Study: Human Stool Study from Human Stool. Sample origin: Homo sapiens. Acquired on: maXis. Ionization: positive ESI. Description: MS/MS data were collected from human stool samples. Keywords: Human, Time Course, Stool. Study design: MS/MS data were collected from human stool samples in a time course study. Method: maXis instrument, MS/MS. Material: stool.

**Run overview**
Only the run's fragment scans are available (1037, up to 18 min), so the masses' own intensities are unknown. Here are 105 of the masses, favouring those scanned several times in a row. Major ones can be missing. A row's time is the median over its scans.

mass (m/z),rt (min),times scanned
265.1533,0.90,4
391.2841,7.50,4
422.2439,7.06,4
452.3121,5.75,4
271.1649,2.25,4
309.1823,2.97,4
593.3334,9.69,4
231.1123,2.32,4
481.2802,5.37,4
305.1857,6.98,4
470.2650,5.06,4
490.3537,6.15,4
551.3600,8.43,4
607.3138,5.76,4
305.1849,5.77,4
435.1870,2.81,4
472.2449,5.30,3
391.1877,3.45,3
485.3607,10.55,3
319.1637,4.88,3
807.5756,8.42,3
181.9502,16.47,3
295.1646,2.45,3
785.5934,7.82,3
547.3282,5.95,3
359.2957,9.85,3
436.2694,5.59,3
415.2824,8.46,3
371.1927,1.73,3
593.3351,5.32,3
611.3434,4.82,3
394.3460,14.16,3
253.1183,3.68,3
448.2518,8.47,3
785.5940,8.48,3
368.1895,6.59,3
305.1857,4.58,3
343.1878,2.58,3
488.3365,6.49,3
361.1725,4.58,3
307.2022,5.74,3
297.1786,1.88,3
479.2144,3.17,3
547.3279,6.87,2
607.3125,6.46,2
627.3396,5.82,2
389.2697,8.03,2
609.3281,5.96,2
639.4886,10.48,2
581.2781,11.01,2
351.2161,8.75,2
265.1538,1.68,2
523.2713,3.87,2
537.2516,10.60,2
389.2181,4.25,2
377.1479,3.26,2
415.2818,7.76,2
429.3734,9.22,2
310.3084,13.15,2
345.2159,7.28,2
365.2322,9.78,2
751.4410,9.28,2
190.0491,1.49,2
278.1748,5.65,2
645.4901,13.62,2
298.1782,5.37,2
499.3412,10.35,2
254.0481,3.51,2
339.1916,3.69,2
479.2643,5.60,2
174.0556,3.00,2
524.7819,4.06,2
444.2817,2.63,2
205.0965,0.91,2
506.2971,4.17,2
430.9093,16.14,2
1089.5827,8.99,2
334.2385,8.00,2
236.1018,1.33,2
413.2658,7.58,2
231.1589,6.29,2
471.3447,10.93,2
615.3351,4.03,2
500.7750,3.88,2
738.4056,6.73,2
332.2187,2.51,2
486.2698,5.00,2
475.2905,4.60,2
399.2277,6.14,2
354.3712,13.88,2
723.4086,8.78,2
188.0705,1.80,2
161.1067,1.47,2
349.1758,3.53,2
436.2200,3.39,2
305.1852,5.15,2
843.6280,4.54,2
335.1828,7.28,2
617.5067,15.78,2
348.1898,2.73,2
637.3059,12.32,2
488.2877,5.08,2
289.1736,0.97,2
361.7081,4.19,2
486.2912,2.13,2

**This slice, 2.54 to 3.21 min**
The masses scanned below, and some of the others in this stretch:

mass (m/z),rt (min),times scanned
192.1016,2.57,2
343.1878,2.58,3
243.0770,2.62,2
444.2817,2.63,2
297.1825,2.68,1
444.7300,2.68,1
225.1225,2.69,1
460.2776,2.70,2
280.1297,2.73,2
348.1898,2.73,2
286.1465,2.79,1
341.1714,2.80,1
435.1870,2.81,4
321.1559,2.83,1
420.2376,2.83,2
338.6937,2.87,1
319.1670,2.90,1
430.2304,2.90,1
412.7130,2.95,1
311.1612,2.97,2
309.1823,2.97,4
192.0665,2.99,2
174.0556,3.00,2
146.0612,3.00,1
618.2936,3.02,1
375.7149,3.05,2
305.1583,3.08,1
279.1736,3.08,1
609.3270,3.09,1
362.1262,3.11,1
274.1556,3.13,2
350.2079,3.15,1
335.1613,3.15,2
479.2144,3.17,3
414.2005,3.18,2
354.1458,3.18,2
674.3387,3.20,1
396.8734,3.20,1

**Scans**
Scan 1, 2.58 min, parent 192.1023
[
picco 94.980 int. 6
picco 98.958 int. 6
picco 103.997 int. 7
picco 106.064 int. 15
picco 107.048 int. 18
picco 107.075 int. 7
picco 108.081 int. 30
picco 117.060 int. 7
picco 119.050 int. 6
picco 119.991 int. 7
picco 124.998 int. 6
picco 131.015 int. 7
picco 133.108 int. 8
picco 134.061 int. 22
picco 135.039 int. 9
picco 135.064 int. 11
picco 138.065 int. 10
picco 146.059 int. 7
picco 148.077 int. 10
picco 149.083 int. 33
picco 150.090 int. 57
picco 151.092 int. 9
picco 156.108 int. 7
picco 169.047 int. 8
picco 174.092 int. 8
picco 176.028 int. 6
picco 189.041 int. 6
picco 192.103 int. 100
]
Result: Composition C11H14NO2+; not identified further. (p = 0.97).
Peak assignments: 106.064: C7H8N+ (loss of C4H6O2) | 107.048: C7H7O+ (loss of C4H7NO) | 108.081: C7H10N+ (loss of C4H4O2) | 119.050: C8H7O+ (loss of C3H7NO) | 134.061: C8H8NO+ (loss of C3H6O) | 146.059: C9H8NO+ (loss of C2H6O) | 148.077: C9H10NO+ (loss of C2H4O) | 150.090: C9H12NO+ (loss of C2H2O) | 174.092: C11H12NO+ (loss of H2O) | 192.103: C11H14NO2+ precursor

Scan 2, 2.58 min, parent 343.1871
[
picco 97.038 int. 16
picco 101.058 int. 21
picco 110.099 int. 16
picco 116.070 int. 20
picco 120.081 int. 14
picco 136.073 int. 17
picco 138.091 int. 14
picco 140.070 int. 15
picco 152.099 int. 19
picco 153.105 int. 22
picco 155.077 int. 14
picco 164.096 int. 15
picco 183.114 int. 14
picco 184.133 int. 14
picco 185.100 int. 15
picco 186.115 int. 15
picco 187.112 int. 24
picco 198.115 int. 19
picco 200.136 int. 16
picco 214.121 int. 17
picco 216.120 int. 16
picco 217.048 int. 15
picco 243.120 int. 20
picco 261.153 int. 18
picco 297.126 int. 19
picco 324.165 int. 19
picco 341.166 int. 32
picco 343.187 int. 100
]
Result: Tentative composition C16H27N2O6+. This ion alone may not settle the call. (p = 0.57).
Peak assignments: 97.038: C4H5N2O+ | 101.058: C5H9O2+ | 116.070: C5H10NO2+ | 120.081: C8H10N+ | 138.091: C8H12NO+ | 140.070: C7H10NO2+ | 183.114: C9H15N2O2+ | 184.133: C10H18NO2+ | 187.112: C13H15O+ | 214.121: C14H16NO+ | 243.120: C12H19O5+ | 343.187: C16H27N2O6+ precursor

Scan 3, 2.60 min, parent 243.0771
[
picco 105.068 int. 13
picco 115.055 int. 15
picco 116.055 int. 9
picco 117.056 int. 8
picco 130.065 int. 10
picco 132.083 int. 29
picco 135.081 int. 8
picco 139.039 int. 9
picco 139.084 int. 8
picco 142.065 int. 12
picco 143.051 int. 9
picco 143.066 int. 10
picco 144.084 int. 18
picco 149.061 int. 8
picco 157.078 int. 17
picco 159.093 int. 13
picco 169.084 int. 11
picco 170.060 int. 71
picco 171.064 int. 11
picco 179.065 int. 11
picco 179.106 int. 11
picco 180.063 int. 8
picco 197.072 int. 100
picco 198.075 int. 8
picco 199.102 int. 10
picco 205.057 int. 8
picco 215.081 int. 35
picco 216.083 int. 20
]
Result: Likely formula C13H10N2O3 ([M+H]+, ion C13H11N2O3+). This scan alone may not settle the call. (p = 0.76).
Peak assignments: 115.055: C9H7+ | 130.065: C9H8N+ | 139.039: C7H7O3+ | 142.065: C10H8N+ | 143.051: C10H7O+ | 159.093: C10H11N2+ (loss of C3O3) | 170.060: C11H8NO+ (loss of C2H3NO2) | 197.072: C12H9N2O+ (loss of CH2O2) | 215.081: C12H11N2O2+ (loss of CO)

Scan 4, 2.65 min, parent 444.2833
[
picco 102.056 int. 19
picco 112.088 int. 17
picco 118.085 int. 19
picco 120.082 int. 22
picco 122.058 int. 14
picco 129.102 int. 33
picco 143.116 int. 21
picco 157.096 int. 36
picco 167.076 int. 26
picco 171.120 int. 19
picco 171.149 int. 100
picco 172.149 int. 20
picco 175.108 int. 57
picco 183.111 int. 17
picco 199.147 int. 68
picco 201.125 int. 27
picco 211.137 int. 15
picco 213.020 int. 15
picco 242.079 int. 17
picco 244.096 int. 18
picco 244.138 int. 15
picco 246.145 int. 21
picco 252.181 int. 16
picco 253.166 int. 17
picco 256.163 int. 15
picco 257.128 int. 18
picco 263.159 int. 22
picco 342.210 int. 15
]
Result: Likely formula C20H37N5O6 ([M+H]+, ion C20H38N5O6+). This scan alone may not settle the call. (p = 0.85).
Possible structures for C20H37N5O6 [M+H]+ (probability): CC(NC(=O)C(NC(=O)C(N)C(C)C)C(C)C)C(=O)NCC(=O)NC(C(=O)O)C(C)C (in silico) (15%) | other (85%)
Peak assignments: 102.056: C4H8NO2+ | 118.085: C5H12NO2+ | 120.082: C8H10N+ | 129.102: C6H13N2O+ | 157.096: C7H13N2O2+ | 171.149: C9H19N2O+ | 175.108: C7H15N2O3+ | 199.147: C15H19+ | 244.096: C14H14NO3+ | 244.138: C9H18N5O3+ | 246.145: C10H20N3O4+ | 263.159: C11H23N2O5+ | 342.210: C15H28N5O4+

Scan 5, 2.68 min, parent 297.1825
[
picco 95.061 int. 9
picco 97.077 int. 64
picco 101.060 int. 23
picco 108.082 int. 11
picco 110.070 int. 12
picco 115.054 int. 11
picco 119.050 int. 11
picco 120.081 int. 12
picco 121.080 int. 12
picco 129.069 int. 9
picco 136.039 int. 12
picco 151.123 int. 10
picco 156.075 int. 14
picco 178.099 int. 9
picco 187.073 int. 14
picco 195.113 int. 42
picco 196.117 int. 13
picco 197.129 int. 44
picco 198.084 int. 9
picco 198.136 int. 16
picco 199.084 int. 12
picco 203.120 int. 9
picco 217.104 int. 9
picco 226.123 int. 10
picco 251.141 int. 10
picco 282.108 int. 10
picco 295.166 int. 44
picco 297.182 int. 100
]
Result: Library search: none. Candidate ion formulas, none certain: C15H25N2O4+, score 0.10. Losses from the precursor: C2H6O to 251.141, C6H10O4 to 151.123. Small ions: 108.082 C7H10N+, 97.077 C5H9N2+, 95.061 C5H7N2+.

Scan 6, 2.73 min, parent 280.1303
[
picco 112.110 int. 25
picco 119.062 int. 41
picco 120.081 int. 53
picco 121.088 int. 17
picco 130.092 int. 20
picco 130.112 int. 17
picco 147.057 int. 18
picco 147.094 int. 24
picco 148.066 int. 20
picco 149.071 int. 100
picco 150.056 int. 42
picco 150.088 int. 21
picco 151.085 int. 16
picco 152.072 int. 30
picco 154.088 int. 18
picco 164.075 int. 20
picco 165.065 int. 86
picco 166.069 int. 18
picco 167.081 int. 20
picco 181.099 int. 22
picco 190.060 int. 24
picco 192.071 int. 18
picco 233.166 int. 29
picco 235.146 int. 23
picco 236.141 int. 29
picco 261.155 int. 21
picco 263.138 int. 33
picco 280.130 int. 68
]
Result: Tentative composition C13H18N3O4+. This scan alone may not settle the call. (p = 0.87).
Possible structures for C13H17N3O4 [M+H]+ (probability): Cc1ncc(CO)c(C=NN2CCCC2C(=O)O)c1O (in silico) (10%) | other (90%)
Peak assignments: 112.110: C7H14N+ | 119.062: C7H7N2+ | 120.081: C8H10N+ | 149.071: C8H9N2O+ | 150.056: C8H8NO2+ | 150.088: C4H12N3O3+ | 151.085: C8H11N2O+ | 152.072: C8H10NO2+ | 165.065: C8H9N2O2+ | 167.081: C8H11N2O2+ | 190.060: C9H8N3O2+ (loss of C4H10O2) | 236.141: C12H18N3O2+ (loss of CO2) | 280.130: C13H18N3O4+ precursor

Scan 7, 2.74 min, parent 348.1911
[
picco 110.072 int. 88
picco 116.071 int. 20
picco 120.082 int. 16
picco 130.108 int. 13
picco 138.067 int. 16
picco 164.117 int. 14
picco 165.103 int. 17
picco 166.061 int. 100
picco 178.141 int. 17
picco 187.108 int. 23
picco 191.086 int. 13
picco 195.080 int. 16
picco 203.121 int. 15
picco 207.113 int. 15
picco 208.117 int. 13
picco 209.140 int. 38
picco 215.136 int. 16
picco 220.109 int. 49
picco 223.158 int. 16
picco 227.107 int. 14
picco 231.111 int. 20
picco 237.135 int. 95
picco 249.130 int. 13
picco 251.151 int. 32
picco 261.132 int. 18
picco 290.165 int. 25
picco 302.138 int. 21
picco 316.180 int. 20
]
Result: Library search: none. Candidate ion formulas, none certain: C18H26N3O4+, score 0.16. Small ions: 116.071 C5H10NO2+.

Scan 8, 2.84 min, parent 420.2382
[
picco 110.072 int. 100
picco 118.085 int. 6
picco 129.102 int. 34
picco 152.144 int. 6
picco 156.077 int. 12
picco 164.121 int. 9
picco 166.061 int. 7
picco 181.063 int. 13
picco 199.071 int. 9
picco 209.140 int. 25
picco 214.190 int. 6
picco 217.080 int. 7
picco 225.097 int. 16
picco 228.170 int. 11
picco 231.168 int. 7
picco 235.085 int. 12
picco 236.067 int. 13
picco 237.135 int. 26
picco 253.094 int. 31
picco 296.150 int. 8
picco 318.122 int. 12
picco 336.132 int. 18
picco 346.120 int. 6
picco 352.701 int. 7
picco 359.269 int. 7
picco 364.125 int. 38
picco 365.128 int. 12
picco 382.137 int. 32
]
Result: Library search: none. No formula scored well. Small ions: 152.144 C10H18N+, 118.085 C5H12NO2+.

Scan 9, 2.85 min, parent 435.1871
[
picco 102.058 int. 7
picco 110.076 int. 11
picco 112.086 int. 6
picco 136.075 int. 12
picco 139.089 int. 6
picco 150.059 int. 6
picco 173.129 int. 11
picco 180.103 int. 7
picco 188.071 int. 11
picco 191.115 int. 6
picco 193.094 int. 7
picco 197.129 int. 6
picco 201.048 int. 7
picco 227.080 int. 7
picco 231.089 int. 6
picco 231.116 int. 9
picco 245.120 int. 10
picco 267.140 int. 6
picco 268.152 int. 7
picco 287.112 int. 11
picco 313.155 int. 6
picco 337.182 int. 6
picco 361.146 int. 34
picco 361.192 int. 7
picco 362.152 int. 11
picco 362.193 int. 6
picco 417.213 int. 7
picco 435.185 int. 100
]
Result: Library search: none. No formula scored well.

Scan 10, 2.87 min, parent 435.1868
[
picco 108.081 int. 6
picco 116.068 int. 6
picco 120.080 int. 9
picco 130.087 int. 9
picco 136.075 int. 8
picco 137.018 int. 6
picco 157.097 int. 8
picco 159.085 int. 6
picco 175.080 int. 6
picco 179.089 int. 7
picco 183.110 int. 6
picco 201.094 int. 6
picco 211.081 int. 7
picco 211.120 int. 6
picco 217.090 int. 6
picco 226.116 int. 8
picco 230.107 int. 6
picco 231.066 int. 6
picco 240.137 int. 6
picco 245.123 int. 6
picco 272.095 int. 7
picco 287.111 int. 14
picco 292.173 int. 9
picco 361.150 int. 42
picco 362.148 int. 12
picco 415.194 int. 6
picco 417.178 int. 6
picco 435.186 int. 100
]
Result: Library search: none. No formula scored well. Losses from the precursor: H2O to 417.178.

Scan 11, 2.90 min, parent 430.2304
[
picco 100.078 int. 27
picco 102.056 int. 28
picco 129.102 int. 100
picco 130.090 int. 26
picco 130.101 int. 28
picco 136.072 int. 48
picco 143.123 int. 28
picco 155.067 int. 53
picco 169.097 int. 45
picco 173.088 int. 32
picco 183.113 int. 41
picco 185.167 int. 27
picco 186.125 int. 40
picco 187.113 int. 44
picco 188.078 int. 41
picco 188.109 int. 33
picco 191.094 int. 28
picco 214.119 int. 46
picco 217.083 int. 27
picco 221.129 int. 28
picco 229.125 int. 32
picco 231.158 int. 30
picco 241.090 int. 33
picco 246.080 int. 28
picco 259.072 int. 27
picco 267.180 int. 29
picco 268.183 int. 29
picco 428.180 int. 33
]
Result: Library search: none. No formula scored well. Small ions: 102.056 C4H8NO2+.

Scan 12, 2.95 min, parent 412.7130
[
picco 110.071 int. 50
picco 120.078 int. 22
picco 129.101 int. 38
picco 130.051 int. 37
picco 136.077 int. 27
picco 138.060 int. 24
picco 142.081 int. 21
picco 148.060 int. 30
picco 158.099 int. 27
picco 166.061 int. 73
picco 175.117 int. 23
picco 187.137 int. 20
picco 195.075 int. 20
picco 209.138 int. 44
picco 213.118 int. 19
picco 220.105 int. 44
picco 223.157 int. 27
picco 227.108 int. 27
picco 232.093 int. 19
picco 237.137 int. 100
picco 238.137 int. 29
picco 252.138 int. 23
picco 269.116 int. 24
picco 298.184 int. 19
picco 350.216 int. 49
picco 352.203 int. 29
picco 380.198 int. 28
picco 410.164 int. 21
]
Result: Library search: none. No formula scored well.

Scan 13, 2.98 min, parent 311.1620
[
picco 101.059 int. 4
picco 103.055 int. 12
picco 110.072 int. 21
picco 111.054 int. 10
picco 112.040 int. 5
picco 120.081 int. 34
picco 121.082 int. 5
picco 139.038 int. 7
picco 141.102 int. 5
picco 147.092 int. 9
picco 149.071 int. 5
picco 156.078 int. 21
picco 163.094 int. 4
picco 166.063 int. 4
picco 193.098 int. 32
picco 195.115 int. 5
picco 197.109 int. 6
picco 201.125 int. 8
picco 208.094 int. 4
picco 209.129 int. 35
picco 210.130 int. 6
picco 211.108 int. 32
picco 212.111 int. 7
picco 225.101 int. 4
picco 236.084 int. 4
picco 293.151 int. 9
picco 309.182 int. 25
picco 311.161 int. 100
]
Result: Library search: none. Candidate ion formulas, none certain: C14H24N4O2P+, score 0.08. Losses from the precursor: H2O to 293.151. Small ions: 112.040 C5H6NO2+.

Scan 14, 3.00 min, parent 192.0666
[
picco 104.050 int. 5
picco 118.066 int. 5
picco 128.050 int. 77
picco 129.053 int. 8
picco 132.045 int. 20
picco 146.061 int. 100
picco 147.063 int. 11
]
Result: Putatively (2-oxo-2,3-dihydro-1H-indol-3-yl)acetic acid (C10H9NO3, [M+H]+): C(=O)(O)CC1C(O)=Nc2ccccc21 The isomer 2-oxo-1,2,3,4-tetrahydroquinoline-4-carboxylic acid (O=C1CC(C(=O)O)c2ccccc2N1) fits about as well.
Peak assignments: 104.050: C7H6N+ (loss of C3H4O3) | 118.066: C8H8N+ (loss of C2H2O3) | 128.050: C9H6N+ (loss of CH2O2 + H2O) | 132.045: C8H6NO+ (loss of C2H4O2) | 146.061: C9H8NO+ (loss of CH2O2)

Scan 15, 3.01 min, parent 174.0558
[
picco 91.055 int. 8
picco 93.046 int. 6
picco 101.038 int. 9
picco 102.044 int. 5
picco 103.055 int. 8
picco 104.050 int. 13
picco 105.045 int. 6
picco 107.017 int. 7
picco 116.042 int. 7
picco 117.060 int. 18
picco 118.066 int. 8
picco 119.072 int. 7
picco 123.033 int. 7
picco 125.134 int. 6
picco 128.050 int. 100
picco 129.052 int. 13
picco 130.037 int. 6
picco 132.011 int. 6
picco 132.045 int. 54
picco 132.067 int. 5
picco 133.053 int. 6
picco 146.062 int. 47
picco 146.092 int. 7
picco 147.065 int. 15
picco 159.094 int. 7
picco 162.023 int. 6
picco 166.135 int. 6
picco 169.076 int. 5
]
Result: Composition C10H8NO2+; not identified further. (p = 1.00).
Peak assignments: 91.055: C7H7+ (loss of C3HNO2) | 101.038: C8H5+ (loss of C2H3NO2) | 103.055: C8H7+ (loss of C2HNO2) | 104.050: C7H6N+ (loss of C3H2O2) | 128.050: C9H6N+ (loss of CH2O2) | 132.045: C8H6NO+ (loss of C2H2O) | 146.062: C9H8NO+ (loss of CO)

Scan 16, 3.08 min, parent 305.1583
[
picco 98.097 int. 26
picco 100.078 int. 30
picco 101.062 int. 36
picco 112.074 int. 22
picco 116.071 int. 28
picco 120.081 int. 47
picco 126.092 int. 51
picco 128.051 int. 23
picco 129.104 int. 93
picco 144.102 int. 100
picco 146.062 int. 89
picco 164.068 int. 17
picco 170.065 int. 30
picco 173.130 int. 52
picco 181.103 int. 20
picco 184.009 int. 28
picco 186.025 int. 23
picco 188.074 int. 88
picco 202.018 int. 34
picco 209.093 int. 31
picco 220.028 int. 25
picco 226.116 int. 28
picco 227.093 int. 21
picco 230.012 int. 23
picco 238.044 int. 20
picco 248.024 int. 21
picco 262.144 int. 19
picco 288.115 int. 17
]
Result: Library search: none. No formula scored well. Small ions: 116.071 C5H10NO2+, 98.097 C6H12N+.

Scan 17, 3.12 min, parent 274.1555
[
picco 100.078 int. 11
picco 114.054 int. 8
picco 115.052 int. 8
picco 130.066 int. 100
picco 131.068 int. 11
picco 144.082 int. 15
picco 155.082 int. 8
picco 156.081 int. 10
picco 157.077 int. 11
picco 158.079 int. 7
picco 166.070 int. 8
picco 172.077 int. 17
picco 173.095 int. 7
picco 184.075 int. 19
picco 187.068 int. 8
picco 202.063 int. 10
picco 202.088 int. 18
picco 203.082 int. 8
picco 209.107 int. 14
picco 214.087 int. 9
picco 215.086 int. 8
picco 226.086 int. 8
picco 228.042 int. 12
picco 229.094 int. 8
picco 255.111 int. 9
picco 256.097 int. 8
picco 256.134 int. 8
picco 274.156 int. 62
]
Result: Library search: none. Candidate ion formulas, none certain: C15H20N3O2+, score 0.76; C12H24N3O2S+, score 0.09. The first would be C15H19N3O2 as [M+H]+. If C15H20N3O2+: peaks explained: 229.094 C13H13N2O2+, 214.087 C13H12NO2+, 209.107 C14H13N2+, 203.082 C11H11N2O2+, 202.088 C12H12NO2+, 184.075 C12H10NO+, 173.095 C12H13O+, 172.077 C11H10NO+, 157.077 C10H9N2+, 156.081 C11H10N+, 155.082 C7H11N2O2+, 144.082 C10H10N+, 130.066 C9H8N+, 115.052 C4H7N2O2+, 114.054 C5H8NO2+.

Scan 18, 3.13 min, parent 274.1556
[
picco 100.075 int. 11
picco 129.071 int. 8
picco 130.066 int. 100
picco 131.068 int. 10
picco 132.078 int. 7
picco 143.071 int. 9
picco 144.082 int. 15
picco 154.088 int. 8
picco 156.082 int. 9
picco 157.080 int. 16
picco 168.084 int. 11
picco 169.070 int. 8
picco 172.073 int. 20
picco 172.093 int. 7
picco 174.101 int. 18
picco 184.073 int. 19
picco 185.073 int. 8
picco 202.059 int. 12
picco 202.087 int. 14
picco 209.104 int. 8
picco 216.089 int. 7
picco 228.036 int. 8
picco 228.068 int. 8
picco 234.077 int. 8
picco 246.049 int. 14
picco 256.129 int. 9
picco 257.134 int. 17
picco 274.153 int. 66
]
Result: Tentative composition C15H20N3O2+. (p = 0.53).
Peak assignments: 100.075: C5H10NO+ | 129.071: C10H9+ | 130.066: C9H8N+ | 132.078: C4H10N3O2+ | 144.082: C10H10N+ | 154.088: C8H12NO2+ | 156.082: C11H10N+ | 172.073: C11H10NO+ | 174.101: C10H12N3+ | 202.059: C10H8N3O2+ (loss of C5H12) | 202.087: C12H12NO2+ (loss of C3H8N2) | 274.153: C15H20N3O2+ precursor

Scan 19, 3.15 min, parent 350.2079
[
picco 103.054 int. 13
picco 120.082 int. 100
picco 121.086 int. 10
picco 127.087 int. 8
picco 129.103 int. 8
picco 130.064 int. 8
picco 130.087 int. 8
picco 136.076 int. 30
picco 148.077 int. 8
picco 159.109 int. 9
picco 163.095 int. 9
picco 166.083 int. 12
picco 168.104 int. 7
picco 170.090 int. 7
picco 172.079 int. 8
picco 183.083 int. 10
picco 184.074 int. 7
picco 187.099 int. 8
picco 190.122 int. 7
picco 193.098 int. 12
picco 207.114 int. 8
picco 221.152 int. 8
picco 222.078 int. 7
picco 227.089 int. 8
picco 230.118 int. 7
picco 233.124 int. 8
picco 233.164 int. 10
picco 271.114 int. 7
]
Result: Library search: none. Candidate ion formulas, none certain: C18H28N3O4+, score 0.21.

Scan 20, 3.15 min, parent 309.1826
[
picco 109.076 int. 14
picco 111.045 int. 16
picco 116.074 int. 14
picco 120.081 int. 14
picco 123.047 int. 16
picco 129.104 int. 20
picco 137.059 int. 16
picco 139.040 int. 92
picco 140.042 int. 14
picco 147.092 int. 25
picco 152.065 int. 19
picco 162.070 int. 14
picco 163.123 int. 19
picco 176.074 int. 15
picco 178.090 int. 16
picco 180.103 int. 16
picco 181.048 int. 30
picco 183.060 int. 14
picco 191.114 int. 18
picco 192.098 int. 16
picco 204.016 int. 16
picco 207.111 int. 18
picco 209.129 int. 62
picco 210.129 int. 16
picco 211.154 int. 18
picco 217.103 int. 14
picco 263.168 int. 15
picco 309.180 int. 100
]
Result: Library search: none. Candidate ion formulas, none certain: C16H25N2O4+, score 0.09. Losses from the precursor: C6H10O4 to 163.123.

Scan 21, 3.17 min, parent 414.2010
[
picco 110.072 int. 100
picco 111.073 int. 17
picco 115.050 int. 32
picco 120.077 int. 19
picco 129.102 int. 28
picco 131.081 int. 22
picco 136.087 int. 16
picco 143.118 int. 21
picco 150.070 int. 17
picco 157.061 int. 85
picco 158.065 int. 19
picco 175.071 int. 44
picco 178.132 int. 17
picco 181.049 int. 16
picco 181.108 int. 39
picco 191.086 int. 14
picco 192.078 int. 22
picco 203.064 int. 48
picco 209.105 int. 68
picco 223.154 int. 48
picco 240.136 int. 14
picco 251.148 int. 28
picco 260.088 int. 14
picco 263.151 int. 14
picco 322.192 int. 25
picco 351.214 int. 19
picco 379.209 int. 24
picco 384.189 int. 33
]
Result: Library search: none. No formula scored well. Losses from the precursor: CH2O to 384.189.

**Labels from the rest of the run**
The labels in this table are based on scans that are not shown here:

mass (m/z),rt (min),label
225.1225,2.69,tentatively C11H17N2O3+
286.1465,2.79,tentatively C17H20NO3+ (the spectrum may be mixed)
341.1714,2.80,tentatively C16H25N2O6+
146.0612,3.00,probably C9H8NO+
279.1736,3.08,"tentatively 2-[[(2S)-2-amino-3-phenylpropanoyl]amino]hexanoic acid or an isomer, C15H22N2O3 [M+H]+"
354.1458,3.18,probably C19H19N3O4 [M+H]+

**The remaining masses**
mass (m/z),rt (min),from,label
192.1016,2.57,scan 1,C11H14NO2+
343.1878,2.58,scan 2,tentatively C16H27N2O6+
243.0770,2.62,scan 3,probably C13H10N2O3 [M+H]+
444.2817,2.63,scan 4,probably C20H37N5O6 [M+H]+
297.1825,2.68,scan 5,unknown
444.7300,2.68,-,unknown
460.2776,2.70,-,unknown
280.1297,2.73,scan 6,tentatively C13H18N3O4+
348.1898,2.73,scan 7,unknown
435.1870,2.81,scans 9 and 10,unknown
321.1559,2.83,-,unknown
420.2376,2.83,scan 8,unknown
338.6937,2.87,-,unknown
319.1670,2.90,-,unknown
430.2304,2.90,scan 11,unknown
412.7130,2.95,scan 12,unknown
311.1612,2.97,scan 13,unknown
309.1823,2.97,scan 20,unknown
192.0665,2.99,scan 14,"putatively (2-oxo-2,3-dihydro-1H-indol-3-yl)acetic acid or an isomer, C10H9NO3 [M+H]+"
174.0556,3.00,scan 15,C10H8NO2+
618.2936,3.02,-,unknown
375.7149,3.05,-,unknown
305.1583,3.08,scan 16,unknown
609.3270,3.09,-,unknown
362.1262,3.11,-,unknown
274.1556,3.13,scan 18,tentatively C15H20N3O2+
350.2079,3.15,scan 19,unknown
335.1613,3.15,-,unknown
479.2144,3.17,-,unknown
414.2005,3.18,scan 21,unknown
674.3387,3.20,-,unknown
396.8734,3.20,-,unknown